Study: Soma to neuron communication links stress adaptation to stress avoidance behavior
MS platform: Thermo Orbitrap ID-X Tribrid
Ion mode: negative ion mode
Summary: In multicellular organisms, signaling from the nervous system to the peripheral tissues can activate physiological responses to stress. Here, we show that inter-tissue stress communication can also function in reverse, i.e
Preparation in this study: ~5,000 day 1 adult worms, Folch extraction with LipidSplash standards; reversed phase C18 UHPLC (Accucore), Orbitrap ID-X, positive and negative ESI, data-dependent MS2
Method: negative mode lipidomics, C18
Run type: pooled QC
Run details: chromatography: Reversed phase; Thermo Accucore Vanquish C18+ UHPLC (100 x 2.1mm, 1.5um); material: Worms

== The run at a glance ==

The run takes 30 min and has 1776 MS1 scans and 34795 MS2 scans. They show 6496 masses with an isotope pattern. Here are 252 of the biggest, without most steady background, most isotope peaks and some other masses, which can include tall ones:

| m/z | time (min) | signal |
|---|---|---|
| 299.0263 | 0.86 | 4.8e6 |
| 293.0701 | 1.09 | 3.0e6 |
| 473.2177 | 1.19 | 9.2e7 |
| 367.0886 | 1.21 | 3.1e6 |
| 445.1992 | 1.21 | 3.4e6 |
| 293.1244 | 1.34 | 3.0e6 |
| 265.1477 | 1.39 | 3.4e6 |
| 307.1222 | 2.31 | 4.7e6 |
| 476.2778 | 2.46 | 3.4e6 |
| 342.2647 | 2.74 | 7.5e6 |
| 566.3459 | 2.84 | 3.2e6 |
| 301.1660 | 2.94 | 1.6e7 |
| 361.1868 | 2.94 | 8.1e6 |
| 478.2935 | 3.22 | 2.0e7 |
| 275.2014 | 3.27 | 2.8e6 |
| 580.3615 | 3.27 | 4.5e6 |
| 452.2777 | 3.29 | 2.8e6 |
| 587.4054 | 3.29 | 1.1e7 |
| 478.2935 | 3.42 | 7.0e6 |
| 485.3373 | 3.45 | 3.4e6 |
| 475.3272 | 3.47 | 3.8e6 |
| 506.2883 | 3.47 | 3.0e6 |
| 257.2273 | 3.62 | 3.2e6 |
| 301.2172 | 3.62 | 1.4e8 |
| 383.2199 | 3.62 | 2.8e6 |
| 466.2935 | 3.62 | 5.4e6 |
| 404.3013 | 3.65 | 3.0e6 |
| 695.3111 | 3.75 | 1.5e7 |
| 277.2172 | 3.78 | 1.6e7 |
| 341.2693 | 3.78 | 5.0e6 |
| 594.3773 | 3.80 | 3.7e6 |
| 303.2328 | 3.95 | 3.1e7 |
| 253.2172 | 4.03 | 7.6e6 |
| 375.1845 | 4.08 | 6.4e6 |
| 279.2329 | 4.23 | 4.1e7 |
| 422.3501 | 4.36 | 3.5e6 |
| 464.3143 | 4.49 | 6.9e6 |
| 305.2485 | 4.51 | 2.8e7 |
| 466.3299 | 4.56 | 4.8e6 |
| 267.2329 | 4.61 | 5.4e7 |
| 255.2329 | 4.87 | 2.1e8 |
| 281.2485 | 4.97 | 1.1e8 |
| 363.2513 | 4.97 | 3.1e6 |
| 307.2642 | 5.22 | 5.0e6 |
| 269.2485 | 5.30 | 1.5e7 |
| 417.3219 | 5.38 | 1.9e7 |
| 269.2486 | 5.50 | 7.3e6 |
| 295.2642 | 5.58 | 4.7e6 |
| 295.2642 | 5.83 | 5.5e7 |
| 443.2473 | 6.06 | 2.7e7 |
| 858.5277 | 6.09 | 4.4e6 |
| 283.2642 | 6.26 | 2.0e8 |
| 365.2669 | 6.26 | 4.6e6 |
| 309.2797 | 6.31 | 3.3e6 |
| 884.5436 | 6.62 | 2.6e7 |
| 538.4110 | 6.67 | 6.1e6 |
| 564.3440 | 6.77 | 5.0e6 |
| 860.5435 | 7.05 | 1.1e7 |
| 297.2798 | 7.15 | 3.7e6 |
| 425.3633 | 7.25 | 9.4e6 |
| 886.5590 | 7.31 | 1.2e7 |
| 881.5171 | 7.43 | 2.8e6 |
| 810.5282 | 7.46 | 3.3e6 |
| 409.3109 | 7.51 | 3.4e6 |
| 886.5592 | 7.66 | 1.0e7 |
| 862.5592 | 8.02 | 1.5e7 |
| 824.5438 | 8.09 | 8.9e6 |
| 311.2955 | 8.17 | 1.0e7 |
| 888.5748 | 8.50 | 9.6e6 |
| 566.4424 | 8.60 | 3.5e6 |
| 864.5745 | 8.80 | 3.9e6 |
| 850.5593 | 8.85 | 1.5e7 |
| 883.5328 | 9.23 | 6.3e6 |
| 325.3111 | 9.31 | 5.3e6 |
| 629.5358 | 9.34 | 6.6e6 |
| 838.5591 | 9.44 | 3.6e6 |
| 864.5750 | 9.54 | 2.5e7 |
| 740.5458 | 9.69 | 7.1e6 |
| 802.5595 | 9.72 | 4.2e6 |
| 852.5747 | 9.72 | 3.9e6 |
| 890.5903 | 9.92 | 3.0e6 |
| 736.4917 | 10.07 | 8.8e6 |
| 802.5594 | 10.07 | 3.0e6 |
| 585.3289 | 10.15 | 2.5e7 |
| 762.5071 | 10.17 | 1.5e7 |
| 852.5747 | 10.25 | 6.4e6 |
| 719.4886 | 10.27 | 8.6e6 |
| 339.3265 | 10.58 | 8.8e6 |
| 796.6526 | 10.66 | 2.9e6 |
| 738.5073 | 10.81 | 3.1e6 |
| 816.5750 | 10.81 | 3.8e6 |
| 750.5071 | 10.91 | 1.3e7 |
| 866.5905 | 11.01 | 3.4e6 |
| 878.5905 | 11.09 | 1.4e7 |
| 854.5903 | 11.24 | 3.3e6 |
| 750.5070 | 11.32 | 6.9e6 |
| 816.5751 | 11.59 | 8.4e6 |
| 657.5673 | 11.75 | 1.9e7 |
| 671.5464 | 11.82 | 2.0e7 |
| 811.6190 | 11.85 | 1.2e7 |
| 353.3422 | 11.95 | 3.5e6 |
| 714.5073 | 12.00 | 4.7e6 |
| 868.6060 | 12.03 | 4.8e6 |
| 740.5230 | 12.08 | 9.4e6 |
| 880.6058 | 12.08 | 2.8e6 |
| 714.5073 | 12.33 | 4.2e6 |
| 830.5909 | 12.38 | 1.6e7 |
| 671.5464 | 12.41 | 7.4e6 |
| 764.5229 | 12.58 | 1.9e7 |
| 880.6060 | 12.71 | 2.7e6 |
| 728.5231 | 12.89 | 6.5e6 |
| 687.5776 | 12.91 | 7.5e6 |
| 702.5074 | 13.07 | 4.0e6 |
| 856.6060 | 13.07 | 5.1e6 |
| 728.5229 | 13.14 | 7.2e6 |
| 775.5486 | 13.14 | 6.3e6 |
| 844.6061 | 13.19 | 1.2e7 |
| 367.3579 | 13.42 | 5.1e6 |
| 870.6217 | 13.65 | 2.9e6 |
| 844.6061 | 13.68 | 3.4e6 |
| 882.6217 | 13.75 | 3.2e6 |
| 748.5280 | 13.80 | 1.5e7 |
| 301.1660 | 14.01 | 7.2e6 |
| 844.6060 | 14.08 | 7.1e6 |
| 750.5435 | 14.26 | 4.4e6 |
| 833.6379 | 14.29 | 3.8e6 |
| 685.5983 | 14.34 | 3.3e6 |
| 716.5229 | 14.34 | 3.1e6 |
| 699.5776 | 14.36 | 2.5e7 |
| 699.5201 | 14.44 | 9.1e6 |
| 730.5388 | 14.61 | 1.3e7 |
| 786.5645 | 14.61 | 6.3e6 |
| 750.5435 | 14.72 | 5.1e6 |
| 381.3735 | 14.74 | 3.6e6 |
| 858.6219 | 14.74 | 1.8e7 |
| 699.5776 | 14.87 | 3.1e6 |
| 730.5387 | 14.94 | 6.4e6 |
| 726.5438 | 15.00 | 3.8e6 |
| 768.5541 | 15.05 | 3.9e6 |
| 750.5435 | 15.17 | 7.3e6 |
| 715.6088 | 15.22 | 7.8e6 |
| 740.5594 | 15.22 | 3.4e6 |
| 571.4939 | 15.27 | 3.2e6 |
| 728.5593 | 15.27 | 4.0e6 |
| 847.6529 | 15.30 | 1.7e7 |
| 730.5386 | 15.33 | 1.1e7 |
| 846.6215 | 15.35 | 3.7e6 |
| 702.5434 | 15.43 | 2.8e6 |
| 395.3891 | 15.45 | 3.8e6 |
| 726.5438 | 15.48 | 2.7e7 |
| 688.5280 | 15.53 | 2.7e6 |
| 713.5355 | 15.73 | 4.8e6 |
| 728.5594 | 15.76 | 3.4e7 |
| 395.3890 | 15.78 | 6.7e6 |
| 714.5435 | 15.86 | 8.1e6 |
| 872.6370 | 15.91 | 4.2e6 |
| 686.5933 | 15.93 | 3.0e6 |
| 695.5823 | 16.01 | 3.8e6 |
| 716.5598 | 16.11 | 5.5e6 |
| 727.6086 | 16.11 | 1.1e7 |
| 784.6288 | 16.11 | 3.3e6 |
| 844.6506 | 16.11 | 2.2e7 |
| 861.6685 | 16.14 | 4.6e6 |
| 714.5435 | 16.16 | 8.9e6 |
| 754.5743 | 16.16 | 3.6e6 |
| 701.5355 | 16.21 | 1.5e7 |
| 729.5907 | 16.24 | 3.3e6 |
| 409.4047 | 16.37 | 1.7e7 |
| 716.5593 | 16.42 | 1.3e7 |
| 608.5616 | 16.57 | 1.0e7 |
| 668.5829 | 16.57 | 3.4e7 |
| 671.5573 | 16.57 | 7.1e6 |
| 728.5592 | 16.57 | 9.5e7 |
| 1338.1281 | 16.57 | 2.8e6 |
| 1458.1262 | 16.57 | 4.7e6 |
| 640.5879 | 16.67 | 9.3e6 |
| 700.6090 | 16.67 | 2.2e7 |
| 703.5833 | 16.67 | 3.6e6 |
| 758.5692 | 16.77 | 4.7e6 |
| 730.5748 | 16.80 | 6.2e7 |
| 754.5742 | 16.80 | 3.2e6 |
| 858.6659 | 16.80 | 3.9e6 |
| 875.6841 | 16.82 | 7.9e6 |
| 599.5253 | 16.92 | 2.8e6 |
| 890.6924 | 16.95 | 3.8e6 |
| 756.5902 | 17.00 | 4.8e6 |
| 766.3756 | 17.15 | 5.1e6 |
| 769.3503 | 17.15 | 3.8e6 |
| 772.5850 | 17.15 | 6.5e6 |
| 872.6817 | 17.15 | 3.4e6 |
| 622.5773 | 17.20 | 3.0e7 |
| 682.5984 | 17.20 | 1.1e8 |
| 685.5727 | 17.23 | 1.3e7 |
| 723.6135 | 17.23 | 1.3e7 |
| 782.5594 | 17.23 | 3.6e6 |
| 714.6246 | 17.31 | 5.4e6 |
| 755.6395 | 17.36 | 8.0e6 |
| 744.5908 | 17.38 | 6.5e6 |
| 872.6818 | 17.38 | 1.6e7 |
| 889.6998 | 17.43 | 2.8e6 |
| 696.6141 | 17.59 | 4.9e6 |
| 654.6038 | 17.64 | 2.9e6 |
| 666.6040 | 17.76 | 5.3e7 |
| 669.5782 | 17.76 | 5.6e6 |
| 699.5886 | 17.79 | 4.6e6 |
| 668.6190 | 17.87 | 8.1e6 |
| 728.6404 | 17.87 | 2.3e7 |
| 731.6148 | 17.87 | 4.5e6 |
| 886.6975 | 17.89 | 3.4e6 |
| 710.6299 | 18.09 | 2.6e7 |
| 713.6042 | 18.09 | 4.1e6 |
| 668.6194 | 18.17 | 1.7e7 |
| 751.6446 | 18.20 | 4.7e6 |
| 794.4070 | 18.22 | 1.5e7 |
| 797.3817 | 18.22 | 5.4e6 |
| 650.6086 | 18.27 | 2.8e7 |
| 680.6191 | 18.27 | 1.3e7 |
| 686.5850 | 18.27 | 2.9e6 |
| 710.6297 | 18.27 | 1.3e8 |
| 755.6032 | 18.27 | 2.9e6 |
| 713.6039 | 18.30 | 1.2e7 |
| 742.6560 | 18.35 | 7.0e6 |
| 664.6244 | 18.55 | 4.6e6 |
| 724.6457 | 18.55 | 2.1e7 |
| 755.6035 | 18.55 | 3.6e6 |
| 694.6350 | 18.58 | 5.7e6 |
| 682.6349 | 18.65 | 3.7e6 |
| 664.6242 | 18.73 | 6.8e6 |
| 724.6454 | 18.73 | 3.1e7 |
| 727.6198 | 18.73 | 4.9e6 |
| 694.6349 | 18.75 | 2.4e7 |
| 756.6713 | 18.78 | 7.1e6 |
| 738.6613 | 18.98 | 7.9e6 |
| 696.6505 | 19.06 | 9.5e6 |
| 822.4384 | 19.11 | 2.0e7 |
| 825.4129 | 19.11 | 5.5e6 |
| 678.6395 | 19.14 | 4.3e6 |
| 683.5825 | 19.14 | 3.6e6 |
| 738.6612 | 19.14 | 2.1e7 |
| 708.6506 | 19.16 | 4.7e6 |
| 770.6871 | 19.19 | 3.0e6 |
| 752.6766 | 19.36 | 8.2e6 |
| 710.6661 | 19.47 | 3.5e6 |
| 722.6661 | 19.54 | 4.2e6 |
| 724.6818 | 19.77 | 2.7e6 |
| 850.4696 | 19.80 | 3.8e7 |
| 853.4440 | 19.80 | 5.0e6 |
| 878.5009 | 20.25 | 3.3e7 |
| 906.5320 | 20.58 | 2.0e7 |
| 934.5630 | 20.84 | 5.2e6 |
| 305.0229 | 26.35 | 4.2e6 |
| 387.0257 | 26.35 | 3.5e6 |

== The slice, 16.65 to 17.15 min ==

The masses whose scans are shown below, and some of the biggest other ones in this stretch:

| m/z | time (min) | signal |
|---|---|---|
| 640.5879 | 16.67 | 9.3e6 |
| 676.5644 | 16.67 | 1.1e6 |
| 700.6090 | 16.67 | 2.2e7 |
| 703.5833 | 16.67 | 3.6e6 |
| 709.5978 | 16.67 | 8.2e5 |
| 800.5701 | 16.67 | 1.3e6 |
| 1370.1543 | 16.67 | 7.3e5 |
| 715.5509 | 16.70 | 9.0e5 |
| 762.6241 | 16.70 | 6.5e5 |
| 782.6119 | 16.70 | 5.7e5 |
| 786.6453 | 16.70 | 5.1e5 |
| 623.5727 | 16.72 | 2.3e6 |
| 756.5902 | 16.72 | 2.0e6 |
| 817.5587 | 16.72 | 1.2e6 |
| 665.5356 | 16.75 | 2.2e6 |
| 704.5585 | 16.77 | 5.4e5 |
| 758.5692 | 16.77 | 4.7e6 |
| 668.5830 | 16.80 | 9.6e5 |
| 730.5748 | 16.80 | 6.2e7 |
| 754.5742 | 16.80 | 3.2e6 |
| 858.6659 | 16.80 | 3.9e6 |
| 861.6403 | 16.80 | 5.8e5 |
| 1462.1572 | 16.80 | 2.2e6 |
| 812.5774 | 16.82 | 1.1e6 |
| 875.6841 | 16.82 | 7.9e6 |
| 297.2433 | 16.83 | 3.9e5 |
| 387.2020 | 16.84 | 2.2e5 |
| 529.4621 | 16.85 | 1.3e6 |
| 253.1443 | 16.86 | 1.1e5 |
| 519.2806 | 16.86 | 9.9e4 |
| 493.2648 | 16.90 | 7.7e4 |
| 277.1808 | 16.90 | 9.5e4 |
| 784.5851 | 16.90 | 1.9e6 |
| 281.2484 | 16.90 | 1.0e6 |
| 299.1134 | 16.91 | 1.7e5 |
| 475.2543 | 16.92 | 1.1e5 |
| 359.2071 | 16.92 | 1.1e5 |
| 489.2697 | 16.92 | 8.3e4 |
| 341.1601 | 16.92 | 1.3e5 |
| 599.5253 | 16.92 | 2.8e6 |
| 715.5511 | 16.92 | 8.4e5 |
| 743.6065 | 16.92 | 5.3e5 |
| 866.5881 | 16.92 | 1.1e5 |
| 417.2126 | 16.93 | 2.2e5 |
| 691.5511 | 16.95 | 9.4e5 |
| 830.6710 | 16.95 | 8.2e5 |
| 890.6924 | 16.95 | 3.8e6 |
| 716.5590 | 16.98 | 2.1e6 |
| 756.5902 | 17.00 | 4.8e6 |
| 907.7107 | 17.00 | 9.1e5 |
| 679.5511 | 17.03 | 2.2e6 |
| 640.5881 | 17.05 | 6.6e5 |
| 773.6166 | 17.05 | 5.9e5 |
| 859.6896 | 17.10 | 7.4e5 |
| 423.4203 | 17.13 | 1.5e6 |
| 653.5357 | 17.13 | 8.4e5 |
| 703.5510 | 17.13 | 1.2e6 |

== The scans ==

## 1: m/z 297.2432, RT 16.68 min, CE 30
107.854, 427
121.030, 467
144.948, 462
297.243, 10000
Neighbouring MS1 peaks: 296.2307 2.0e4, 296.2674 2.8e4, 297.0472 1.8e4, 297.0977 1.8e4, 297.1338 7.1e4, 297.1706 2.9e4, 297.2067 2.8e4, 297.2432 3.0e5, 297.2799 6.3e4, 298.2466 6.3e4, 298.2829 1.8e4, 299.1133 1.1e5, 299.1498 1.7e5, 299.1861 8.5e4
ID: Best ion formula, uncertain: C18H33O3-.

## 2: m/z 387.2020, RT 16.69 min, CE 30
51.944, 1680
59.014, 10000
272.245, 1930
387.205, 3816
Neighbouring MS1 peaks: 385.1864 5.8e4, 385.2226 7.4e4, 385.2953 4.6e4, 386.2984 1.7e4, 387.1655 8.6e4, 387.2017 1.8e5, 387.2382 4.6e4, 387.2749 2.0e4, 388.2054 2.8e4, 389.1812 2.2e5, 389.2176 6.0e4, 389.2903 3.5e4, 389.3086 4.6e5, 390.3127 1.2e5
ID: Best ion formula, uncertain: C19H31O8-.
Peak assignments: 387.205 C19H31O8- precursor; 59.014 C2H3O2-

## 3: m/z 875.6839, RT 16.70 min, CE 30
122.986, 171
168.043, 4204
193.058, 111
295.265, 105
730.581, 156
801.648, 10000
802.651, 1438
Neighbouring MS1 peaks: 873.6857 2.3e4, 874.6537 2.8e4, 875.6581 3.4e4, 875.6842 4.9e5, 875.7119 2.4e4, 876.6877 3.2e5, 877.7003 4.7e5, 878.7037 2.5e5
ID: Likely the lipid SM 41:1;O3 (C46H93N2O7P, [M+CH3COO]-).
Peak assignments: 801.648 C45H90N2O7P- (C3H6O2 lost); 168.043 C4H11NO4P-

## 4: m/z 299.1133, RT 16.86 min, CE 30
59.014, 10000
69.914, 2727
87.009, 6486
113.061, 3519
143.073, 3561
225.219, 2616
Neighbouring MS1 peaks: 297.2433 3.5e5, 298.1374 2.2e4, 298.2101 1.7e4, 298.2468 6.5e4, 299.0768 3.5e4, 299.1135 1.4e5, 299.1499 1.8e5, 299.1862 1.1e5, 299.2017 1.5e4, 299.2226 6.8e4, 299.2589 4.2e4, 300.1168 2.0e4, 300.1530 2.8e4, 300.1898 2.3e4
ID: Ion formula C14H19O7-; adduct and structure open.
Peak assignments: 113.061 C6H9O2-; 87.009 C3H3O3-; 59.014 C2H3O2-

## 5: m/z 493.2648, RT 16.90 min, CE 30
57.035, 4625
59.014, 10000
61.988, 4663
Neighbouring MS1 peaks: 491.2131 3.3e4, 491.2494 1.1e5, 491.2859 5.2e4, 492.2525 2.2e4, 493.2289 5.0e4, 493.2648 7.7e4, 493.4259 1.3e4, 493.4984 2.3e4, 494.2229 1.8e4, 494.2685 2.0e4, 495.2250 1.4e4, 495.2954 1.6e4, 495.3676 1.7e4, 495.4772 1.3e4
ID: Best ion formula, uncertain: C23H41O11-. This ion alone may not settle the call. The spectrum may be mixed.
Peak assignments: 59.014 C2H3O2-; 57.035 C3H5O-

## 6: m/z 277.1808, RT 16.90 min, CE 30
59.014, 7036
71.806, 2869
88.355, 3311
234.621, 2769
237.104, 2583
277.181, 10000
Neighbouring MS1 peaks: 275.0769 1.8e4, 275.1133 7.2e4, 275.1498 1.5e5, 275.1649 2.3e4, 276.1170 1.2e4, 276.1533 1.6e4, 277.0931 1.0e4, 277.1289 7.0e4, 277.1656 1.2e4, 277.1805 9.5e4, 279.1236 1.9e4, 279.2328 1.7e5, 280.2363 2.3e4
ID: Ion formula C17H25O3-; adduct and structure open. A better scan would help confirm this.

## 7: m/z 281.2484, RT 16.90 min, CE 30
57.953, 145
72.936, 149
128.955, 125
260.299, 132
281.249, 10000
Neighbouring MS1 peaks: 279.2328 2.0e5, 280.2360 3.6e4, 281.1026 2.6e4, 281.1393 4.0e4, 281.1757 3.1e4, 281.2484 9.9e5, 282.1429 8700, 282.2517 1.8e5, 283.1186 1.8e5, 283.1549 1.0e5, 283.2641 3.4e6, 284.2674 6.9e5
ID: Ion formula C18H33O2-; adduct and structure open. May be an in-source fragment.

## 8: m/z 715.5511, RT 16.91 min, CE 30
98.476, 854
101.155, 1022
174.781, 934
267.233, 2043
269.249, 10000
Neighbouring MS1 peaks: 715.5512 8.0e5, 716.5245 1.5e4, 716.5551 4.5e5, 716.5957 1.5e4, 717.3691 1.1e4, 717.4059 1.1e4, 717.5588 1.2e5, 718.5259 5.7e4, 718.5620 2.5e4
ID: Best ion formula, uncertain: C44H75O7-.
Peak assignments: 269.249 C17H33O2-; 267.233 C17H31O2-

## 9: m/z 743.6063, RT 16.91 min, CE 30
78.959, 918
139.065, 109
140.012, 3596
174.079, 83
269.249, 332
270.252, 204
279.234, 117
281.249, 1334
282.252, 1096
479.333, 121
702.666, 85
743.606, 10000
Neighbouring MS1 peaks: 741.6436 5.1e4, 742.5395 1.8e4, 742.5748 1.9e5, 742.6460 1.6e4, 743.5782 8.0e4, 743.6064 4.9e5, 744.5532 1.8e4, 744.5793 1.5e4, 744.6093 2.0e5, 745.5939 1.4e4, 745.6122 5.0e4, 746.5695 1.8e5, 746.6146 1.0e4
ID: C42H84N2O6P-; most likely C42H85N2O6P as [M-H]-. No structure assigned.
Peak assignments: 743.606 C42H84N2O6P- precursor; 281.249 C18H33O2-; 269.249 C17H33O2-; 140.012 C2H7NO4P-; 78.959 O3P-

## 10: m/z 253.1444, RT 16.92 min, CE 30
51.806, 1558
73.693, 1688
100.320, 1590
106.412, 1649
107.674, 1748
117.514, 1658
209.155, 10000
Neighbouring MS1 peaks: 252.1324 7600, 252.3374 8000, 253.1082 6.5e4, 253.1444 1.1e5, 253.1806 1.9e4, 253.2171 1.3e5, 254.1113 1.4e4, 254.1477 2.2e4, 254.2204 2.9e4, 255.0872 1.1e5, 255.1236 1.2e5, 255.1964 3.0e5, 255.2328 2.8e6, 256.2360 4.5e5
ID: C14H21O4-; most likely C14H22O4 as [M-H]-. No structure assigned. A better scan would help confirm this. The spectrum may be mixed.
Peak assignments: 209.155 C13H21O2- (CO2 lost)
Structure candidates for C14H22O4 [M-H]-, most likely first: 23% C=C1C(=O)OC(CCCCCCCC)C1C(=O)O; 3% 4-methyl-2-octyl-5-oxo-2H-furan-3-carboxylic acid, CCCCCCCCC1OC(=O)C(C)=C1C(=O)O; 74% other

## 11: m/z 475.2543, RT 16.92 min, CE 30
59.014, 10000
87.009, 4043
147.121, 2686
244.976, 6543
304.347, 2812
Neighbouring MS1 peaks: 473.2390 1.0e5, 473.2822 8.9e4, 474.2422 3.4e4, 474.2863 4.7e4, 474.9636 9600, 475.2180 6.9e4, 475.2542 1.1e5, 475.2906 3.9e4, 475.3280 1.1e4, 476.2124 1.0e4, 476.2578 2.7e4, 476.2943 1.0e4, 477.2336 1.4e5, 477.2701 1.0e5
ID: Ion formula C23H39O10-; adduct and structure open. A better scan would help confirm this. The spectrum may be mixed.
Peak assignments: 87.009 C3H3O3-; 59.014 C2H3O2-

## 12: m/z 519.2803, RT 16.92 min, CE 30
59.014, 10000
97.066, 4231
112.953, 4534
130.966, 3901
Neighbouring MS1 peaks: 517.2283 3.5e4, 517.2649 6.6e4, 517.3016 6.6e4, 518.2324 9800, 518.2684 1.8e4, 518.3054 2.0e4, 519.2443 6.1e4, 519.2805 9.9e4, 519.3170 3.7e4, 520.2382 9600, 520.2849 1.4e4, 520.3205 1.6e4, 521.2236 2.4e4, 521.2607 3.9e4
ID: Best ion formula, uncertain: C25H43O11-. A better scan would help confirm this.
Peak assignments: 97.066 C6H9O-; 59.014 C2H3O2-

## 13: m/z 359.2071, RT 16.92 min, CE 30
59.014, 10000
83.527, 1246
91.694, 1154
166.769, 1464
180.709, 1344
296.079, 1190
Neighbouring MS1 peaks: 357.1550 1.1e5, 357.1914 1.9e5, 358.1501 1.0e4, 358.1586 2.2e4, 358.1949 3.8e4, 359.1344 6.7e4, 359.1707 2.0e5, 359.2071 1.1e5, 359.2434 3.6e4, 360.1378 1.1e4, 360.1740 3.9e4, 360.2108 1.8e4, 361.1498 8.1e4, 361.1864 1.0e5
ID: Ion formula C18H31O7-; adduct and structure open. A better scan would help confirm this. The spectrum may be mixed.
Peak assignments: 59.014 C2H3O2-

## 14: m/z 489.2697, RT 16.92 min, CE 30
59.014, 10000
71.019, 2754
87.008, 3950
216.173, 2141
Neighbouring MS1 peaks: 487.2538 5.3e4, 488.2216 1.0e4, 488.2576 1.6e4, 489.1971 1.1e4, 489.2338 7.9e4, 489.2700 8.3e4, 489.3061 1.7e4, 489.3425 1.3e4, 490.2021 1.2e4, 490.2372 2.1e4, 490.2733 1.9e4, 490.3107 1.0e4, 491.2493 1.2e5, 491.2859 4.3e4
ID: Best ion formula, uncertain: C24H41O10-. This ion alone may not settle the call. The spectrum may be mixed.
Peak assignments: 87.008 C3H3O3-; 59.014 C2H3O2-

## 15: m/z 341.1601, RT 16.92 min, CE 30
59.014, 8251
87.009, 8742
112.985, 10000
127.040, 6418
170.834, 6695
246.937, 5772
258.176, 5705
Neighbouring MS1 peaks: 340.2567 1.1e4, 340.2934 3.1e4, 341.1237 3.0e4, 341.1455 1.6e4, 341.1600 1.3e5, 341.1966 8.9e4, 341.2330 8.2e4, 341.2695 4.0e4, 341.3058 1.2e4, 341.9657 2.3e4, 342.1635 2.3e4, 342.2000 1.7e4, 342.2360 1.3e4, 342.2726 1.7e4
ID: Best ion formula, uncertain: C17H25O7-. A better scan would help confirm this. The spectrum may be mixed.

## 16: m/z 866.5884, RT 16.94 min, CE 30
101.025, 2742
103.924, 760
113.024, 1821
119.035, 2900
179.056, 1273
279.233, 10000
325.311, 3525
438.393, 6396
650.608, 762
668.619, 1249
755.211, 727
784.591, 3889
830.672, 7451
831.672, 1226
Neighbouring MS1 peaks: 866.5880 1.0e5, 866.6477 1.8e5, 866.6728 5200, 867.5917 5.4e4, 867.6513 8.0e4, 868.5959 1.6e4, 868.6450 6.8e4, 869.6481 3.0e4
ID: No formula scored well. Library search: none. The spectrum may be mixed.

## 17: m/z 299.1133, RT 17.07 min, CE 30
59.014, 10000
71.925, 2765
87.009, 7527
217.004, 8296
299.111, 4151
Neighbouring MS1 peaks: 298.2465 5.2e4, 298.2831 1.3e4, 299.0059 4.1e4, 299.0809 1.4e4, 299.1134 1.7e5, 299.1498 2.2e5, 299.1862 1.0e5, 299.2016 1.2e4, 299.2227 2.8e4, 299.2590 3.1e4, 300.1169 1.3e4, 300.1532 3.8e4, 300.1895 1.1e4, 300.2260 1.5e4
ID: Best ion formula, uncertain: C14H19O7-. The spectrum may be mixed.
Peak assignments: 299.111 C14H19O7- precursor; 87.009 C3H3O3-; 59.014 C2H3O2-

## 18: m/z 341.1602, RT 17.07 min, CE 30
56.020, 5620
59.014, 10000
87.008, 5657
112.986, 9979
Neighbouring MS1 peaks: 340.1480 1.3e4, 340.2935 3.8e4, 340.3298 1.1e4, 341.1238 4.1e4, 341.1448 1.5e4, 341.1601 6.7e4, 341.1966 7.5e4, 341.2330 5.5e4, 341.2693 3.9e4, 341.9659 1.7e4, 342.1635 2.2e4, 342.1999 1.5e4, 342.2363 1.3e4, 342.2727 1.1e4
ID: Best ion formula, uncertain: C17H25O7-. The spectrum may be mixed.
Peak assignments: 87.008 C3H3O3-; 59.014 C2H3O2-

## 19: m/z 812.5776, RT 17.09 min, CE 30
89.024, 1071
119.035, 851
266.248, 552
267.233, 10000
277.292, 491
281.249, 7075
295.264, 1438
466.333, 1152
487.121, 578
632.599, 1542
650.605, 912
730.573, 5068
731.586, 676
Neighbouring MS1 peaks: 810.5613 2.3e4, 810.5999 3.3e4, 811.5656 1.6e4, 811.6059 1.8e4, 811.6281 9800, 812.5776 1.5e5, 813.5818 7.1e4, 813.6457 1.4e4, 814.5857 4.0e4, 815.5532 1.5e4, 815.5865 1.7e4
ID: No formula scored well. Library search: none.

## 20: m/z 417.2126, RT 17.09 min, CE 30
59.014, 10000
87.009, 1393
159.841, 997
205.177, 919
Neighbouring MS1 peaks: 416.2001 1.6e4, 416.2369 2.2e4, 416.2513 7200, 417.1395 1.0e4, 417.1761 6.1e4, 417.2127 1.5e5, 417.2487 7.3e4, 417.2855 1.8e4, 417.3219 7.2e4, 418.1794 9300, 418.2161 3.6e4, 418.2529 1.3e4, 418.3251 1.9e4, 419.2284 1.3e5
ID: Best ion formula, uncertain: C20H33O9-. The spectrum may be mixed.
Peak assignments: 87.009 C3H3O3-; 59.014 C2H3O2-

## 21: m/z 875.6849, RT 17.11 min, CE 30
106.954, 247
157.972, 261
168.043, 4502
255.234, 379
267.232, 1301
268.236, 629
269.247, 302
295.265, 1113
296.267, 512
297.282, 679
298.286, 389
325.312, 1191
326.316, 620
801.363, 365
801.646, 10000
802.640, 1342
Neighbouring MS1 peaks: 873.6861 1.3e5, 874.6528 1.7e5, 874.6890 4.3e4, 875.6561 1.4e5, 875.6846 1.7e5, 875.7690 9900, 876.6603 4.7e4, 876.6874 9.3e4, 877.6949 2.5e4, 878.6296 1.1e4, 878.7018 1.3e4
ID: Best ion formula, uncertain: C48H96N2O9P-.

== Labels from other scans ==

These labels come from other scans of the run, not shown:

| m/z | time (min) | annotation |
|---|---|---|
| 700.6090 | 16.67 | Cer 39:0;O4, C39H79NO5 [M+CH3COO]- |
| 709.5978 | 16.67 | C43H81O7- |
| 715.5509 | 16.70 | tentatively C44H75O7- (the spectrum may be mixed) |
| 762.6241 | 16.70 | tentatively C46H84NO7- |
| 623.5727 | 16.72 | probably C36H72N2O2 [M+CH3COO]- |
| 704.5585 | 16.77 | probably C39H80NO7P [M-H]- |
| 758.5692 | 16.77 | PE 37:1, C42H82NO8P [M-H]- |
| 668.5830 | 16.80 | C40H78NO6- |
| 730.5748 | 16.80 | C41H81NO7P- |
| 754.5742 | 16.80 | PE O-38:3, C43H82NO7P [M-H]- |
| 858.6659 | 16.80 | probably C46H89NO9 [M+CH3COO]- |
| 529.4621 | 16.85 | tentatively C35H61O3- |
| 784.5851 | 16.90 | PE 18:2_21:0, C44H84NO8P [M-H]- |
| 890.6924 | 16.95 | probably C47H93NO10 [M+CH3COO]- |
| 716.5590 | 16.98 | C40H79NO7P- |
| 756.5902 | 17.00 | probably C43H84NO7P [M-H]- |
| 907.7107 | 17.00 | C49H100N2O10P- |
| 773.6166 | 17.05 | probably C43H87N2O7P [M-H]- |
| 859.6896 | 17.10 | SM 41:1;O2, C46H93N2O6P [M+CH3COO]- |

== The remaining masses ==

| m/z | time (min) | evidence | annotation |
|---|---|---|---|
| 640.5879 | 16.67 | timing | probably [M-H]- of the molecule that gives 700.6090 (Cer 39:0;O4) |
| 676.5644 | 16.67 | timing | probably [M+Cl]- of the molecule that gives 700.6090 (Cer 39:0;O4) |
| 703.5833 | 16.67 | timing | probably [M+NO3]- of the molecule that gives 700.6090 (Cer 39:0;O4) |
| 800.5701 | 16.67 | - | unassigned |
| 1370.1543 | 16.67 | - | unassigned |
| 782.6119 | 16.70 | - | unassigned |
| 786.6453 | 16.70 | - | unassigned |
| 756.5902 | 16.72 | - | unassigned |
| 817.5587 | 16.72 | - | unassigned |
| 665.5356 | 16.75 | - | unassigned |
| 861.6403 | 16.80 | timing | probably [M+NO3]- of the molecule that gives 858.6659 (C46H89NO9) |
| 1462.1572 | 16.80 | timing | probably [2M-H]- of the molecule that gives 730.5748 (C41H82NO7P) |
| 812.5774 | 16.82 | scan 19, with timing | probably [M-H+CH3COONa]- of the molecule that gives 730.5748 (C41H82NO7P) |
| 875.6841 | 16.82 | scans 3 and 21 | likely SM 41:1;O3, C46H93N2O7P [M+CH3COO]- |
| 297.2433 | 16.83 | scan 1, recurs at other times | tentatively C18H33O3- (perhaps background, or a peak's tail) |
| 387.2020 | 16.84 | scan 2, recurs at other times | tentatively C19H31O8- (perhaps background, or a peak's tail) |
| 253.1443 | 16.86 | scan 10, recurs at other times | probably C14H22O4 [M-H]- (the spectrum may be mixed) (perhaps background, or a peak's tail) |
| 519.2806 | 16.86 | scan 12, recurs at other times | tentatively C25H43O11- (perhaps background, or a peak's tail) |
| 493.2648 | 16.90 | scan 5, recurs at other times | tentatively C23H41O11- (the spectrum may be mixed) (perhaps background, or a peak's tail) |
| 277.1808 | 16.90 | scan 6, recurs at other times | probably C17H25O3- (perhaps background, or a peak's tail) |
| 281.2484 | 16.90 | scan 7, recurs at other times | probably C18H33O2- (perhaps background, or a peak's tail) |
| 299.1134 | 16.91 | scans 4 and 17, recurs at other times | C14H19O7- (perhaps background, or a peak's tail) |
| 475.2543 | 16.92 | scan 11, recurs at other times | probably C23H39O10- (the spectrum may be mixed) (perhaps background, or a peak's tail) |
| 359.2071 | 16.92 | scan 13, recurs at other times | probably C18H31O7- (the spectrum may be mixed) (perhaps background, or a peak's tail) |
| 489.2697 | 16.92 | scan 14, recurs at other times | tentatively C24H41O10- (the spectrum may be mixed) (perhaps background, or a peak's tail) |
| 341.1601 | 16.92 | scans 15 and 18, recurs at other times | tentatively C17H25O7- (the spectrum may be mixed) (perhaps background, or a peak's tail) |
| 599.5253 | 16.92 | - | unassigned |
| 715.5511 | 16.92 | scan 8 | tentatively C44H75O7- |
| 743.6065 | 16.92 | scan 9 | probably C42H85N2O6P [M-H]- |
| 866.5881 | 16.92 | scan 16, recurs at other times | unassigned (perhaps background, or a peak's tail) |
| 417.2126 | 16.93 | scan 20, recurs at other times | tentatively C20H33O9- (the spectrum may be mixed) (perhaps background, or a peak's tail) |
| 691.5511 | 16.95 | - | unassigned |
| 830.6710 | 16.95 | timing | probably [M-H]- of the molecule that gives 890.6924 (C47H93NO10) |
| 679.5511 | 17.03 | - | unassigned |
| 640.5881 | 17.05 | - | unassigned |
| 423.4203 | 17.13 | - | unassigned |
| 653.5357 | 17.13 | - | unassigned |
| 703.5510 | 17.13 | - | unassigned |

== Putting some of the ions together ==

- At 16.67 min, 4 masses probably come from one molecule, Cer 39:0;O4 (C39H79NO5): 700.6090 [M+CH3COO]-, 640.5879 [M-H]-, 676.5644 [M+Cl]- and 703.5833 [M+NO3]-.
- At 16.80 min, 2 masses probably come from one molecule, C46H89NO9: 858.6659 [M+CH3COO]- and 861.6403 [M+NO3]-.
- At 16.80 min, 3 masses probably come from one molecule, C41H82NO7P: 730.5748 [M-H]-, 812.5774 [M-H+CH3COONa]- and 1462.1572 [2M-H]-.
- At 16.95 min, 2 masses probably come from one molecule, C47H93NO10: 890.6924 [M+CH3COO]- and 830.6710 [M-H]-.